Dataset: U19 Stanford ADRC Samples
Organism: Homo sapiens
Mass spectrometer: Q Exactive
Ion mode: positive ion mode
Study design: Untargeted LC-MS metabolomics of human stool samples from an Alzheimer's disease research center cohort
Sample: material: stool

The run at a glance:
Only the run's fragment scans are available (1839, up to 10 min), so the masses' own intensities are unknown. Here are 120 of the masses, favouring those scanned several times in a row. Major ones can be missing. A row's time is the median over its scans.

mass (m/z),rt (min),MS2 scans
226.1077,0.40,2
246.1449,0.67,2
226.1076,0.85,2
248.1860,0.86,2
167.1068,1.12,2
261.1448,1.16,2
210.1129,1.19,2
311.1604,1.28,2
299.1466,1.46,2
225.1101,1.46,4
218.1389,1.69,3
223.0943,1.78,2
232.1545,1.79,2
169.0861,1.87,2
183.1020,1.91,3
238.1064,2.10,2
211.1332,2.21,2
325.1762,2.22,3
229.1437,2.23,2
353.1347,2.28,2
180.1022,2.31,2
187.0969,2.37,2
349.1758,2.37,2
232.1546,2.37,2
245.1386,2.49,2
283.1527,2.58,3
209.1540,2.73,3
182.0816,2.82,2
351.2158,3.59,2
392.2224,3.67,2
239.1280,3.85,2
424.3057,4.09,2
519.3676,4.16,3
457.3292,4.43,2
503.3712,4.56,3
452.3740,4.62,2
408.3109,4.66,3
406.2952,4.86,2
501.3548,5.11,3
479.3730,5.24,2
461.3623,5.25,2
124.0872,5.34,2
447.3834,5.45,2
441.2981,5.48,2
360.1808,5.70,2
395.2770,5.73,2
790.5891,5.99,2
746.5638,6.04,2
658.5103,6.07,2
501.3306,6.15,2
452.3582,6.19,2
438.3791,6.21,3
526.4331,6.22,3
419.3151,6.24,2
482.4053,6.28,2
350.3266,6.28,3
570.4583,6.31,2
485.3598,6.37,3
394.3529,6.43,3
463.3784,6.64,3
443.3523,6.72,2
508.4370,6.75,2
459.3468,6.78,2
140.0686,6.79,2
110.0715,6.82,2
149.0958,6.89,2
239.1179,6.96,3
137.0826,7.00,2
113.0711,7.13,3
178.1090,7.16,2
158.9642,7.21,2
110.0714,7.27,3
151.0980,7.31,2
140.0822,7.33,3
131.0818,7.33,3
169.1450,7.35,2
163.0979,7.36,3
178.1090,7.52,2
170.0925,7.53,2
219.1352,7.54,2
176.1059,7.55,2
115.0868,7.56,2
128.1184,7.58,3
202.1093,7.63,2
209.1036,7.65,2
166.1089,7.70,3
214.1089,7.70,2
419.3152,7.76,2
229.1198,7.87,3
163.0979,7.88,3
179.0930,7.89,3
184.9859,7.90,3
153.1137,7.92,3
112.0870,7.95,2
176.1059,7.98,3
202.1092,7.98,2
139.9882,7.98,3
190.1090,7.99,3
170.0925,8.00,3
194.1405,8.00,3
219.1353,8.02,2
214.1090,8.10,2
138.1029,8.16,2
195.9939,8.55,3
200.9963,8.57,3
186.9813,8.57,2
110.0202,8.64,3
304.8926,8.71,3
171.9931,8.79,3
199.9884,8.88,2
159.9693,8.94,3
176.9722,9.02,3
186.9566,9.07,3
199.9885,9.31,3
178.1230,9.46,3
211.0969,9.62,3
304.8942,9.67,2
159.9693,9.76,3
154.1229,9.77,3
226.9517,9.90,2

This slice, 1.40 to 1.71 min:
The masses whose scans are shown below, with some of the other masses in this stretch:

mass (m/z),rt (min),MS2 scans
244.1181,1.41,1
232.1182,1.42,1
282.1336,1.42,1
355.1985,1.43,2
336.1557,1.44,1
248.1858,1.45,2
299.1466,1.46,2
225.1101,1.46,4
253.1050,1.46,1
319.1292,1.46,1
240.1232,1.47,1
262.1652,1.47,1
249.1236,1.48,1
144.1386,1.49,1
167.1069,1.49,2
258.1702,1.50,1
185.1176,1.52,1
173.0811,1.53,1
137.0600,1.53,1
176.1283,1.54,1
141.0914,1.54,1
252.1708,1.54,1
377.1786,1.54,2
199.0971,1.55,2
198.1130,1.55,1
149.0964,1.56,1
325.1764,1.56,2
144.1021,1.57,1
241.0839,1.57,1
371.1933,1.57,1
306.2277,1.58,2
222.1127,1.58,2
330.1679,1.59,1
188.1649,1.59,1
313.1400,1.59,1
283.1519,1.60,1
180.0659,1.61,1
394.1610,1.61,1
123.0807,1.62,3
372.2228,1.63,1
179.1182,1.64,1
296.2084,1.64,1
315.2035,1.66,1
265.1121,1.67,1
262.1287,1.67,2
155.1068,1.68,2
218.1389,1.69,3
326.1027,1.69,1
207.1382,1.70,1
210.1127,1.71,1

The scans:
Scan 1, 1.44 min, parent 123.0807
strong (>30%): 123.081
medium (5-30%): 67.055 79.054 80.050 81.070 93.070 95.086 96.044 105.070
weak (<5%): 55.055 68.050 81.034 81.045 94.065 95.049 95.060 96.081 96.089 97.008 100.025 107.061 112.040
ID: Ion formula C8H11O+; adduct and structure open. Estimated probability 0.99.
Peak formulas, by exact mass: 123.081 = C8H11O+ (precursor) | 105.070 = C8H9+ loss of H2O | 95.086 = C7H11+ loss of CO | 95.049 = C6H7O+ loss of C2H4 | 93.070 = C7H9+ loss of CH2O | 81.070 = C6H9+ loss of C2H2O | 81.034 = C5H5O+ loss of C3H6 | 79.054 = C6H7+ loss of C2H4O | 67.055 = C5H7+ loss of C3H4O | 55.055 = C4H7+ loss of C4H4O

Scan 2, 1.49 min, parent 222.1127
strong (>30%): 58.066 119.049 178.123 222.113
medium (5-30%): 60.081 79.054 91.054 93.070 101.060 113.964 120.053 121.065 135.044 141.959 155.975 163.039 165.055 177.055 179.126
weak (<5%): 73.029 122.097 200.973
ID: Ion formula C12H16NO3+; adduct and structure open. Estimated probability 1.00.
Peak formulas, by exact mass: 222.113 = C12H16NO3+ (precursor) | 178.123 = C11H16NO+ loss of CO2 | 177.055 = C10H9O3+ loss of C2H7N | 165.055 = C9H9O3+ loss of C3H7N | 163.039 = C9H7O3+ loss of C3H9N | 135.044 = C8H7O2+ loss of C4H9NO | 122.097 = C8H12N+ loss of C4H4O3 | 121.065 = C8H9O+ loss of C4H7NO2 | 119.049 = C8H7O+ loss of C4H9NO2 | 101.060 = C5H9O2+ loss of C7H7NO | 93.070 = C7H9+ loss of C5H7NO3 | 91.054 = C7H7+ loss of C5H9NO3 | 79.054 = C6H7+ loss of C6H9NO3 | 73.029 = C3H5O2+ loss of C9H11NO | 60.081 = C3H10N+ loss of C9H6O3 | 58.066 = C3H8N+ loss of C9H8O3

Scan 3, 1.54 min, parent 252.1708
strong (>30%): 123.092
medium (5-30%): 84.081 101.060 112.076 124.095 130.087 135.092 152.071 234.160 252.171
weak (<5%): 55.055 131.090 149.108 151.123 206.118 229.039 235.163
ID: Ion formula C13H22N3O2+; adduct and structure open. Estimated probability 0.90.
Peak formulas, by exact mass: 252.171 = C13H22N3O2+ (precursor) | 234.160 = C13H20N3O+ loss of H2O | 152.071 = C8H10NO2+ loss of C5H12N2 | 135.092 = C8H11N2+ loss of C5H11NO2 | 130.087 = C6H12NO2+ loss of C7H10N2 | 123.092 = C7H11N2+ loss of C6H11NO2 | 112.076 = C6H10NO+ loss of C7H12N2O | 101.060 = C5H9O2+ loss of C8H13N3 | 84.081 = C5H10N+ loss of C8H12N2O2

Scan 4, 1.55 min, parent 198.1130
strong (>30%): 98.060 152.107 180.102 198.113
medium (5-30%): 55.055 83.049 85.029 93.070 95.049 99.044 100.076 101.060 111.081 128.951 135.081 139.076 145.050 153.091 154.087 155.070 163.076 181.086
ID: Ion formula C10H16NO3+; adduct and structure open. Estimated probability 0.97.
Peak formulas, by exact mass: 198.113 = C10H16NO3+ (precursor) | 181.086 = C10H13O3+ loss of NH3 | 180.102 = C10H14NO2+ loss of H2O | 163.076 = C10H11O2+ loss of H2O + NH3 | 155.070 = C8H11O3+ loss of C2H5N | 154.087 = C8H12NO2+ loss of C2H4O | 153.091 = C9H13O2+ loss of CH3NO | 152.107 = C9H14NO+ loss of CH2O2 | 139.076 = C8H11O2+ loss of C2H5NO | 135.081 = C9H11O+ loss of CH5NO2 | 111.081 = C7H11O+ loss of C3H5NO2 | 101.060 = C5H9O2+ loss of C5H7NO | 100.076 = C5H10NO+ loss of C5H6O2 | 99.044 = C5H7O2+ loss of C5H9NO | 98.060 = C5H8NO+ loss of C5H8O2 | 95.049 = C6H7O+ loss of C4H9NO2 | 93.070 = C7H9+ loss of C3H7NO3 | 85.029 = C4H5O2+ loss of C6H11NO | 83.049 = C5H7O+ loss of C5H9NO2 | 55.055 = C4H7+ loss of C6H9NO3

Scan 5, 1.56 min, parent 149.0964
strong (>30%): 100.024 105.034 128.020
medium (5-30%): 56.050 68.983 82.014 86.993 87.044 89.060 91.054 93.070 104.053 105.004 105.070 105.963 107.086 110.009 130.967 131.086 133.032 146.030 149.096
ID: Ion formula probably C10H13O+. Much of the strong signal is not assigned to this ion.

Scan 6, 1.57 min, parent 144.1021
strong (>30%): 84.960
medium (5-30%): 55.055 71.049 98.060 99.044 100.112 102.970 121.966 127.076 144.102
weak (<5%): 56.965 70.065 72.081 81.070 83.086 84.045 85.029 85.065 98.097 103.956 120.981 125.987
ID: Ion formula probably C7H14NO2+. Much of the strong signal is not assigned to this ion.

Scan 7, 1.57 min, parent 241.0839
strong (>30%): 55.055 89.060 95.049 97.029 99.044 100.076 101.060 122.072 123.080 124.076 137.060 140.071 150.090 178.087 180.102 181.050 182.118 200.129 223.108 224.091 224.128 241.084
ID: Small ions: 140.071 C7H10NO2+, 137.060 C8H9O2+, 124.076 C7H10NO+, 122.072 C6H8N3+, 101.060 C5H9O2+, 100.076 C5H10NO+, 99.044 C5H7O2+, 97.029 C5H5O2+, 95.049 C6H7O+, 89.060 C4H9O2+, 55.055 C4H7+. Often a marker: 89.060 (polyethylene glycol unit); isomers are possible.

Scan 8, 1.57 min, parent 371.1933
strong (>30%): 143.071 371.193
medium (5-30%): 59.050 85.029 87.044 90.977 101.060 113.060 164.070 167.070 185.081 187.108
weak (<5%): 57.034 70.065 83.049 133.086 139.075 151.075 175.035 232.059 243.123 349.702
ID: Ion formula probably C16H27N4O6+. This scan alone may not settle the call. Estimated probability 0.72.
Peak formulas, by exact mass: 371.193 = C16H27N4O6+ (precursor) | 243.123 = C12H19O5+ loss of C4H8N4O | 187.108 = C8H15N2O3+ loss of C8H12N2O3 | 185.081 = C9H13O4+ loss of C7H14N4O2 | 175.035 = C5H7N2O5+ loss of C11H20N2O | 167.070 = C9H11O3+ | 164.070 = C9H10NO2+ | 151.075 = C9H11O2+ | 143.071 = C7H11O3+ | 139.075 = C8H11O2+ | 133.086 = C6H13O3+ | 113.060 = C6H9O2+ | 101.060 = C5H9O2+ | 87.044 = C4H7O2+ | 85.029 = C4H5O2+ | 83.049 = C5H7O+ | 70.065 = C4H8N+ | 59.050 = C3H7O+ | 57.034 = C3H5O+

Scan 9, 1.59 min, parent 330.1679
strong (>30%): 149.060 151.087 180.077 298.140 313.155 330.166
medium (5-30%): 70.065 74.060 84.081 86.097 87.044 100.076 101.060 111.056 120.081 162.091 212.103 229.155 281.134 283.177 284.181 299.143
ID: Small ions: 151.087 C8H11N2O+, 120.081 C8H10N+, 111.056 C5H7N2O+, 101.060 C5H9O2+, 100.076 C5H10NO+, 87.044 C4H7O2+, 86.097 C5H12N+, 84.081 C5H10N+, 74.060 C3H8NO+, 70.065 C4H8N+. Often a marker: 120.081 (phenylalanine immonium), 86.097 (leucine or isoleucine immonium), 70.065 (proline immonium); isomers are possible.

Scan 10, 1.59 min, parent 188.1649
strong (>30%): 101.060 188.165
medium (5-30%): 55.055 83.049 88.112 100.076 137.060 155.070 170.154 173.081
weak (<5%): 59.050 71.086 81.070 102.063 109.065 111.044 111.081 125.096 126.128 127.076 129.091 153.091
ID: C10H22NO2+; most likely C10H21NO2 as [M+H]+. No structure assigned. Estimated probability 0.99.
Chance of each structure for C10H21NO2 [M+H]+: 5-(3-methylbutylamino)pentanoic acid, CC(C)CCNCCCCC(=O)O, p=6% | 5-(pentylamino)pentanoic acid, CCCCCNCCCCC(=O)O, p=4% | other, p=90%
Peak formulas, by exact mass: 188.165 = C10H22NO2+ (precursor) | 170.154 = C10H20NO+ loss of H2O | 129.091 = C7H13O2+ loss of C3H9N | 126.128 = C8H16N+ loss of C2H6O2 | 111.081 = C7H11O+ | 101.060 = C5H9O2+ loss of C5H13N | 100.076 = C5H10NO+ loss of C5H12O | 88.112 = C5H14N+ loss of C5H8O2 | 83.049 = C5H7O+ | 81.070 = C6H9+ | 71.086 = C5H11+ loss of C5H11NO2 | 59.050 = C3H7O+ loss of C7H15NO | 55.055 = C4H7+ loss of C6H15NO2

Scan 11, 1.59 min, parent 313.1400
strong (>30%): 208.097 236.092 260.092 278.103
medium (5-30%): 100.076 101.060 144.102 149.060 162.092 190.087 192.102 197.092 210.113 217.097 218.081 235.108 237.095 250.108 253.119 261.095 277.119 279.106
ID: C14H21N2O6+; most likely C14H20N2O6 as [M+H]+. No structure assigned. Estimated probability 0.83.
Peak formulas, by exact mass: 278.103 = C14H16NO5+ loss of H2O + NH3 | 277.119 = C14H17N2O4+ loss of 2 H2O | 260.092 = C14H14NO4+ loss of 2 H2O + NH3 | 253.119 = C12H17N2O4+ loss of C2H4O2 | 250.108 = C13H16NO4+ loss of CH5NO2 | 236.092 = C12H14NO4+ loss of C2H7NO2 | 235.108 = C12H15N2O3+ loss of C2H6O3 | 218.081 = C12H12NO3+ | 217.097 = C12H13N2O2+ | 210.113 = C11H16NO3+ loss of C3H5NO3 | 208.097 = C11H14NO3+ loss of C3H7NO3 | 197.092 = C9H13N2O3+ loss of C5H8O3 | 192.102 = C11H14NO2+ loss of C3H7NO4 | 190.087 = C11H12NO2+ loss of C3H9NO4 | 162.092 = C10H12NO+ loss of C4H9NO5 | 149.060 = C9H9O2+ loss of C5H12N2O4 | 144.102 = C7H14NO2+ loss of C7H7NO4 | 101.060 = C5H9O2+ | 100.076 = C5H10NO+

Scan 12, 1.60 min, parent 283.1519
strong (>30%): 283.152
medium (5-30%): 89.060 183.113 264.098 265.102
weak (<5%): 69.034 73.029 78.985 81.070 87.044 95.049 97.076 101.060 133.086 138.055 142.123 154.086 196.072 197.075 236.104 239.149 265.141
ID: Neutral losses: H2O to 265.141. Small ions: 142.123 C8H16NO+, 133.086 C6H13O3+, 101.060 C5H9O2+, 97.076 C5H9N2+, 89.060 C4H9O2+, 87.044 C4H7O2+, 81.070 C6H9+, 73.029 C3H5O2+, 69.034 C4H5O+. Often a marker: 133.086 (polyethylene glycol unit), 89.060 (polyethylene glycol unit); isomers are possible.

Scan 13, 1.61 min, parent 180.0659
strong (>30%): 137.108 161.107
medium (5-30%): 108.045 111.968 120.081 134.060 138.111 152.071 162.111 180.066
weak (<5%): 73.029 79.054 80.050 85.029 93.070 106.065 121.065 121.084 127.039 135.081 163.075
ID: Ion formula C9H10NO3+; adduct and structure open. This scan alone may not settle the call. Much of the strong signal is not assigned to this ion.

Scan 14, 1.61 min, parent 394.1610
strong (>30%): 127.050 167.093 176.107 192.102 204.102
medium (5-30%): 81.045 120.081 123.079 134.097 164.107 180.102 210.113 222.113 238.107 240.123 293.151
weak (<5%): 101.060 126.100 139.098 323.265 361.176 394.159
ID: Ranked ion formulas (unconfirmed): C18H24N3O7+ 0.67. Top candidate: [M+H]+ of C18H23N3O7. Under C18H24N3O7+: assigned ions: 293.151 C15H21N2O4+, 240.123 C12H18NO4+, 238.107 C12H16NO4+, 222.113 C12H16NO3+, 210.113 C11H16NO3+, 204.102 C12H14NO2+, 192.102 C11H14NO2+, 180.102 C10H14NO2+, 176.107 C11H14NO+, 164.107 C10H14NO+, 134.097 C9H12N+, 127.050 C5H7N2O2+, 120.081 C8H10N+, 101.060 C5H9O2+, 81.045 C4H5N2+.

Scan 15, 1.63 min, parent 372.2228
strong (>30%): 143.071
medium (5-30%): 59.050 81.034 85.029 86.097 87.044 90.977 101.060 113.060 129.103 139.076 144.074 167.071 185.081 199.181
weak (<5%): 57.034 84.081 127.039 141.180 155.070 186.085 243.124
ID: Ion formula probably C15H34NO9+. Estimated probability 0.64.
Chance of each structure for C15H30O9 [M+NH4]+: CC(O)COCC1OC(O)C(OCC(C)O)C(OCC(C)O)C1O, p=14% | other, p=86%
Peak formulas, by exact mass: 243.124 = C12H19O5+ | 185.081 = C9H13O4+ | 167.071 = C9H11O3+ | 143.071 = C7H11O3+ | 139.076 = C8H11O2+ | 113.060 = C6H9O2+ | 101.060 = C5H9O2+ | 87.044 = C4H7O2+ | 85.029 = C4H5O2+ | 81.034 = C5H5O+ | 59.050 = C3H7O+ | 57.034 = C3H5O+

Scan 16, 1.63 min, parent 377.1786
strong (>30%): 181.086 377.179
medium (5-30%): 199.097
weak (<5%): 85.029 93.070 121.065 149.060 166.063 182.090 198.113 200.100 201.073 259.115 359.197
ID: Ranked ion formulas (unconfirmed): C15H30NaO9+ 0.58. Top candidate: [M+Na]+ of C15H30O9. Under C15H30NaO9+: fragment formulas: 259.115 C10H20NaO6+, 199.097 C10H15O4+, 181.086 C10H13O3+, 121.065 C8H9O+.

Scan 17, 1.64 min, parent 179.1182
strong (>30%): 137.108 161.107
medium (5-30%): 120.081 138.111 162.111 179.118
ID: Ion formula C10H15N2O+; adduct and structure open. Estimated probability 1.00. Class: Benzene and substituted derivatives.
Peak formulas, by exact mass: 179.118 = C10H15N2O+ (precursor) | 161.107 = C10H13N2+ loss of H2O | 137.108 = C8H13N2+ loss of C2H2O | 120.081 = C8H10N+ loss of C2H5NO

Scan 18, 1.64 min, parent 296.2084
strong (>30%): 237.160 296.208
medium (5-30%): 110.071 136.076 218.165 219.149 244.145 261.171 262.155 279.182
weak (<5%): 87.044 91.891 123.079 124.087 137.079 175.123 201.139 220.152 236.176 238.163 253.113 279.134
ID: Neutral losses: NH3 to 279.182, H2O + NH3 to 261.171. Ranked ion formulas (unconfirmed): C14H26N5O2+ 0.84. Top candidate: [M+H]+ of C14H25N5O2. Under C14H26N5O2+: assigned product ions: 279.182 C14H23N4O2+, 261.171 C14H21N4O+, 237.160 C13H21N2O2+, 219.149 C13H19N2O+, 218.165 C13H20N3+, 201.139 C13H17N2+, 136.076 C8H10NO+, 124.087 C6H10N3+, 110.071 C5H8N3+, 87.044 C4H7O2+.

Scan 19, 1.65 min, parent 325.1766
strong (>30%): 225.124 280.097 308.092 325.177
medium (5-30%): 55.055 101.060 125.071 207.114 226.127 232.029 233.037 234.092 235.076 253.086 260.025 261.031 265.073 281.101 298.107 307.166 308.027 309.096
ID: Ion formula probably C16H25N2O5+. This scan alone may not settle the call.

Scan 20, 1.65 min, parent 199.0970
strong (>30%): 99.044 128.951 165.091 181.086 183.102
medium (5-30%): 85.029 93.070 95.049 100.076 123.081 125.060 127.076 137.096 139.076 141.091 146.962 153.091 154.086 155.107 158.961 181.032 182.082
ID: Ion formula probably C10H15O4+. Estimated probability 0.81.
Peak formulas, by exact mass: 181.086 = C10H13O3+ loss of H2O | 155.107 = C9H15O2+ loss of CO2 | 153.091 = C9H13O2+ loss of CH2O2 | 141.091 = C8H13O2+ loss of C2H2O2 | 139.076 = C8H11O2+ loss of C2H4O2 | 137.096 = C9H13O+ loss of CH2O3 | 127.076 = C7H11O2+ loss of C3H4O2 | 125.060 = C7H9O2+ loss of C3H6O2 | 123.081 = C8H11O+ loss of C2H4O3 | 99.044 = C5H7O2+ loss of C5H8O2 | 95.049 = C6H7O+ loss of C4H8O3 | 93.070 = C7H9+ loss of C3H6O4 | 85.029 = C4H5O2+ loss of C6H10O2

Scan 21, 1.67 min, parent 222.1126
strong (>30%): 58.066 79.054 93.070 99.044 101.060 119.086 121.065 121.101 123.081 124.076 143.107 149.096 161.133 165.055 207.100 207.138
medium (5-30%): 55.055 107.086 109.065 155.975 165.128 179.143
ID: C12H16NO3+; most likely C12H15NO3 as [M+H]+. No structure assigned. Estimated probability 0.85.
Chance of each structure for C12H15NO3 [M+H]+: Metaxalone, Cc1cc(C)cc(OCC2CN=C(O)O2)c1, p=27% | N-(4-methoxyphenyl)-4-oxopentanamide, COc1ccc(NC(=O)CCC(C)=O)cc1, p=8% | other, p=65%
Peak formulas, by exact mass: 165.055 = C9H9O3+ loss of C3H7N | 149.096 = C10H13O+ loss of C2H3NO2 | 124.076 = C7H10NO+ loss of C5H6O2 | 123.081 = C8H11O+ loss of C4H5NO2 | 121.101 = C9H13+ loss of C3H3NO3 | 121.065 = C8H9O+ loss of C4H7NO2 | 119.086 = C9H11+ loss of C3H5NO3 | 109.065 = C7H9O+ loss of C5H7NO2 | 107.086 = C8H11+ loss of C4H5NO3 | 101.060 = C5H9O2+ loss of C7H7NO | 99.044 = C5H7O2+ loss of C7H9NO | 93.070 = C7H9+ loss of C5H7NO3 | 79.054 = C6H7+ loss of C6H9NO3 | 58.066 = C3H8N+ loss of C9H8O3 | 55.055 = C4H7+ loss of C8H9NO3

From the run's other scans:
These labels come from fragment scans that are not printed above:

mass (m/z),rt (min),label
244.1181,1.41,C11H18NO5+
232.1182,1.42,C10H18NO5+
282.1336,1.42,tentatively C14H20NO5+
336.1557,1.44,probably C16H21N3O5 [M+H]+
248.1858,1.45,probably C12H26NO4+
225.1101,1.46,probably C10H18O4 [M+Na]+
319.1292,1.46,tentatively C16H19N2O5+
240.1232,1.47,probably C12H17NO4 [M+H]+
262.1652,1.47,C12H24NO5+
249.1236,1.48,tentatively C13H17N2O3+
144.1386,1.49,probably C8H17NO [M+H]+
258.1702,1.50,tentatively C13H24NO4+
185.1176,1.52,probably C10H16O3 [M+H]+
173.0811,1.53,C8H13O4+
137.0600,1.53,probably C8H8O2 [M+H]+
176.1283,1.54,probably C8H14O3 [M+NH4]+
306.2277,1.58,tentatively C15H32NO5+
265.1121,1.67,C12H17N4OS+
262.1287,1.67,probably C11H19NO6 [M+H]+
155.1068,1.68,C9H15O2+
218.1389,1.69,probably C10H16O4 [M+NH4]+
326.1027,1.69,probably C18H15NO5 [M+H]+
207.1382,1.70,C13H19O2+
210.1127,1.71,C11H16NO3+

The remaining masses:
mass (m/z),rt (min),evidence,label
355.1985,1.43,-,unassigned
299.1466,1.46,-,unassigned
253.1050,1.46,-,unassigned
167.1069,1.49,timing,probably [M+H-H2O]+ of the molecule that gives 185.1176 (C10H16O3)
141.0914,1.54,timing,probably [M+H-H2O]+ of the molecule that gives 176.1283 (C8H14O3)
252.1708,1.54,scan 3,C13H22N3O2+
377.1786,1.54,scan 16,unassigned
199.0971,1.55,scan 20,tentatively C10H15O4+
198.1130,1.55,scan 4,C10H16NO3+
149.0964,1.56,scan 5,tentatively C10H13O+ (the spectrum may be mixed)
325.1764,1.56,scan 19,tentatively C16H25N2O5+
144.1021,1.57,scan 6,tentatively C7H14NO2+ (the spectrum may be mixed)
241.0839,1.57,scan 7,unassigned
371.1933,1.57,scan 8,tentatively C16H27N4O6+
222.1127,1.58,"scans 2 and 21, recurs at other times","probably C12H15NO3 [M+H]+ (perhaps background, or a peak's tail)"
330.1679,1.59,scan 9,unassigned
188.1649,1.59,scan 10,probably C10H21NO2 [M+H]+
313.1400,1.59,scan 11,probably C14H20N2O6 [M+H]+
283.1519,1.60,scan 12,unassigned
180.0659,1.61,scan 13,probably C9H10NO3+ (the spectrum may be mixed)
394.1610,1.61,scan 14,unassigned
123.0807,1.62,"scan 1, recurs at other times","C8H11O+ (perhaps background, or a peak's tail)"
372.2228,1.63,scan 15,tentatively C15H34NO9+
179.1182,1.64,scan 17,C10H15N2O+
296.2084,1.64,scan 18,unassigned
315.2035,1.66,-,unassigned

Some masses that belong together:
- At 1.52 min, 2 masses probably come from one molecule, C10H16O3: 185.1176 [M+H]+ and 167.1069 [M+H-H2O]+.
- At 1.54 min, 2 masses probably come from one molecule, C8H14O3: 176.1283 [M+NH4]+ and 141.0914 [M+H-H2O]+.